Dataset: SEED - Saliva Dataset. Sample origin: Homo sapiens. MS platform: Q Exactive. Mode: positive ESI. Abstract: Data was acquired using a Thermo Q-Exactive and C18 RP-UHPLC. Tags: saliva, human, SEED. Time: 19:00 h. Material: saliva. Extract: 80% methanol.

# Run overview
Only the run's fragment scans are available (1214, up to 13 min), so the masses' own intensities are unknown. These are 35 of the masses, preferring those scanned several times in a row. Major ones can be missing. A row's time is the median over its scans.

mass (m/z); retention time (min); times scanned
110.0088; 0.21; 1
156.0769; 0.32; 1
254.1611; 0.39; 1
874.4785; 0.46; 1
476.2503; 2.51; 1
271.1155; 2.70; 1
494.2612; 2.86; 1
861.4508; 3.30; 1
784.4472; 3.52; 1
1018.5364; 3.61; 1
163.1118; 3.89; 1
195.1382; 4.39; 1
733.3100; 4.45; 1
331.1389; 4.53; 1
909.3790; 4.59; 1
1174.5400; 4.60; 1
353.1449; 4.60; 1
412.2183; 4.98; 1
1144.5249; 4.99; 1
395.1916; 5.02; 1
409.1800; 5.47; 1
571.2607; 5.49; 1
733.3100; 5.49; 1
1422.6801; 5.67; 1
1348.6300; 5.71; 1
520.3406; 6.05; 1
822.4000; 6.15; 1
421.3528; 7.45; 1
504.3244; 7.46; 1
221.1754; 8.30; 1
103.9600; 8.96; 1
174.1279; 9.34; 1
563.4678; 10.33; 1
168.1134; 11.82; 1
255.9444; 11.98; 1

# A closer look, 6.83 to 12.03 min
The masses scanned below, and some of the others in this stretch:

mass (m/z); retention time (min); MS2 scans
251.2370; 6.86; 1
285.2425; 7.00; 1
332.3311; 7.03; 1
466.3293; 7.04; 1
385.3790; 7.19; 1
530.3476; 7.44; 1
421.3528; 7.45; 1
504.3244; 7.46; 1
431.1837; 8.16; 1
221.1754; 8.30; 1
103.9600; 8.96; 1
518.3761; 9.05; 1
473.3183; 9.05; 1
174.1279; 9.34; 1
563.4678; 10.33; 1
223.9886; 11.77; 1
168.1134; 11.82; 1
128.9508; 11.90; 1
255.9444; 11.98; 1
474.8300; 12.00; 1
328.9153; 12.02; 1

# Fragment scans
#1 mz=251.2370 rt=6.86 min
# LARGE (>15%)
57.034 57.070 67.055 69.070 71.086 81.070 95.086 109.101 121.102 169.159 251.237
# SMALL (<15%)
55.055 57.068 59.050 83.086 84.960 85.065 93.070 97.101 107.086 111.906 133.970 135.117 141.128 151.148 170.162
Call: Composition C17H31O+; not identified further. Estimated probability 1.00. Class: Organooxygen compounds.
Assigned peaks:
- m/z 55.055 C4H7+ (loss of C13H24O)
- m/z 57.034 C3H5O+ (loss of C14H26)
- m/z 57.070 C4H9+ (loss of C13H22O)
- m/z 59.050 C3H7O+ (loss of C14H24)
- m/z 67.055 C5H7+ (loss of C12H24O)
- m/z 69.070 C5H9+ (loss of C12H22O)
- m/z 71.086 C5H11+ (loss of C12H20O)
- m/z 81.070 C6H9+ (loss of C11H22O)
- m/z 83.086 C6H11+ (loss of C11H20O)
- m/z 85.065 C5H9O+ (loss of C12H22)
- m/z 93.070 C7H9+ (loss of C10H22O)
- m/z 95.086 C7H11+ (loss of C10H20O)
- m/z 97.101 C7H13+ (loss of C10H18O)
- m/z 107.086 C8H11+ (loss of C9H20O)
- m/z 109.101 C8H13+ (loss of C9H18O)
- m/z 121.102 C9H13+ (loss of C8H18O)
- m/z 135.117 C10H15+ (loss of C7H16O)
- m/z 141.128 C9H17O+ (loss of C8H14)
- m/z 151.148 C11H19+ (loss of C6H12O)
- m/z 169.159 C11H21O+ (loss of C6H10)
- m/z 251.237 C17H31O+ precursor

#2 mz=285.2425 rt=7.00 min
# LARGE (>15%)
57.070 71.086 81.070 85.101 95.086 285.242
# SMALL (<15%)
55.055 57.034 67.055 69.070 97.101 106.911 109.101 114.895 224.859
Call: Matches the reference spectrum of MG 14:0: C17H34O4, ion [M+H-H2O]+. Belongs to monoacylglycerol.
Assigned peaks:
- m/z 55.055 C4H7+
- m/z 57.034 C3H5O+
- m/z 57.070 C4H9+
- m/z 67.055 C5H7+
- m/z 69.070 C5H9+
- m/z 71.086 C5H11+
- m/z 81.070 C6H9+
- m/z 85.101 C6H13+
- m/z 95.086 C7H11+ (loss of C10H22O3)
- m/z 97.101 C7H13+ (loss of C10H20O3)
- m/z 109.101 C8H13+ (loss of C9H20O3)
- m/z 285.242 C17H33O3+ precursor

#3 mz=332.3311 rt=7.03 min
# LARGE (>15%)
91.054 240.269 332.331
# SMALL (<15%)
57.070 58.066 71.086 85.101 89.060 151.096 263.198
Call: Composition C23H42N+; not identified further. Estimated probability 1.00. Class: Benzene and substituted derivatives.
Assigned peaks:
- m/z 57.070 C4H9+
- m/z 58.066 C3H8N+
- m/z 71.086 C5H11+
- m/z 85.101 C6H13+
- m/z 91.054 C7H7+
- m/z 240.269 C16H34N+ (loss of C7H8)
- m/z 332.331 C23H42N+ precursor

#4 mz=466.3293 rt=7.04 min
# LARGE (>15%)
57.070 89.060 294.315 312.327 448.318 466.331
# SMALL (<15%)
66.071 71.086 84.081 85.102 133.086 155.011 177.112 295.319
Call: Likely formula C23H48NO6P ([M+H]+, ion C23H49NO6P+). Estimated probability 0.94. Class: Glycerophospholipids.
Assigned peaks:
- m/z 57.070 C4H9+
- m/z 71.086 C5H11+
- m/z 84.081 C5H10N+
- m/z 85.102 C6H13+
- m/z 155.011 C3H8O5P+
- m/z 294.315 C20H40N+ (loss of C3H9O6P)
- m/z 312.327 C20H42NO+ (loss of C3H7O5P)
- m/z 448.318 C23H47NO5P+ (loss of H2O)
- m/z 466.331 C23H49NO6P+ precursor

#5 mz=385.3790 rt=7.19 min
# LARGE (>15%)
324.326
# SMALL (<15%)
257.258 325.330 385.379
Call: Composition C23H49N2O2+; not identified further. Estimated probability 0.93.
Chance of each structure for C23H48N2O2 [M+H]+:
- N,N-dimethyl-3-(octadecanoylamino)propan-1-amine oxide, CCCCCCCCCCCCCCCCCC(=O)NCCC[N+](C)(C)[O-], p=26%
- N-[2-(2-hydroxyethylamino)ethyl]nonadecanamide, CCCCCCCCCCCCCCCCCCC(=O)NCCNCCO, p=6%
- CC(C)CCCCCCCCCCCCCCC(=O)NCCC[N+](C)(C)[O-], p=5%
- N-[3-(2-hydroxyethylamino)propyl]octadecanamide, CCCCCCCCCCCCCCCCCC(=O)NCCCNCCO, p=4%
- none of these, p=59%
Assigned peaks:
- m/z 324.326 C21H42NO+ (loss of C2H7NO)
- m/z 385.379 C23H49N2O2+ precursor

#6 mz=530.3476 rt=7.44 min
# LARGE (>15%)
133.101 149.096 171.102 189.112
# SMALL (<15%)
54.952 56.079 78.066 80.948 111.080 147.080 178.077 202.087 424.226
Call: Likely formula C31H44O6 ([M+NH4]+, ion C31H48NO6+). Estimated probability 0.84. Class: Benzene and substituted derivatives.
Assigned peaks:
- m/z 111.080 C7H11O+
- m/z 133.101 C10H13+
- m/z 149.096 C10H13O+
- m/z 171.102 C9H15O3+
- m/z 189.112 C9H17O4+
- m/z 202.087 C12H12NO2+

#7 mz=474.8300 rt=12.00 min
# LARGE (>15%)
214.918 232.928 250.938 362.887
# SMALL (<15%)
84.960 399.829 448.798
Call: Likely inorganic or metal-containing ion. Estimated probability 0.80.

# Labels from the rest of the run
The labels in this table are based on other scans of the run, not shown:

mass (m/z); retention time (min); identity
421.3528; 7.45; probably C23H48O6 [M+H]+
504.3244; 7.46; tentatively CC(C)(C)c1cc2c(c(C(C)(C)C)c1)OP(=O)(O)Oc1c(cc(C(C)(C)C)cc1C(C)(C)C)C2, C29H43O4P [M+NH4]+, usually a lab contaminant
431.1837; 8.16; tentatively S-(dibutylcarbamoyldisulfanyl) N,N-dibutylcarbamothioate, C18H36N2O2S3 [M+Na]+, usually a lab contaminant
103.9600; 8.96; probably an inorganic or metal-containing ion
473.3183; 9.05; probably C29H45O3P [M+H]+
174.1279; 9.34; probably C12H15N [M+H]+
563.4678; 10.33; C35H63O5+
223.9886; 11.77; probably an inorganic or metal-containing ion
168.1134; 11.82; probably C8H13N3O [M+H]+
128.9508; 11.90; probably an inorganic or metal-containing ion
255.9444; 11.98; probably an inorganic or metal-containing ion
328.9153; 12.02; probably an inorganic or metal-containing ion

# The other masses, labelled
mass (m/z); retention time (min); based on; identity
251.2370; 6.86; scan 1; C17H31O+
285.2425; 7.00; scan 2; putatively MG 14:0, C17H34O4 [M+H-H2O]+
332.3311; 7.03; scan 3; C23H42N+
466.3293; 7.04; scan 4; probably C23H48NO6P [M+H]+
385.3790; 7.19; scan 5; C23H49N2O2+
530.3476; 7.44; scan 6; probably C31H44O6 [M+NH4]+
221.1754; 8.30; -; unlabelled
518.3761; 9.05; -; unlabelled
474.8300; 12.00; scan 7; probably an inorganic or metal-containing ion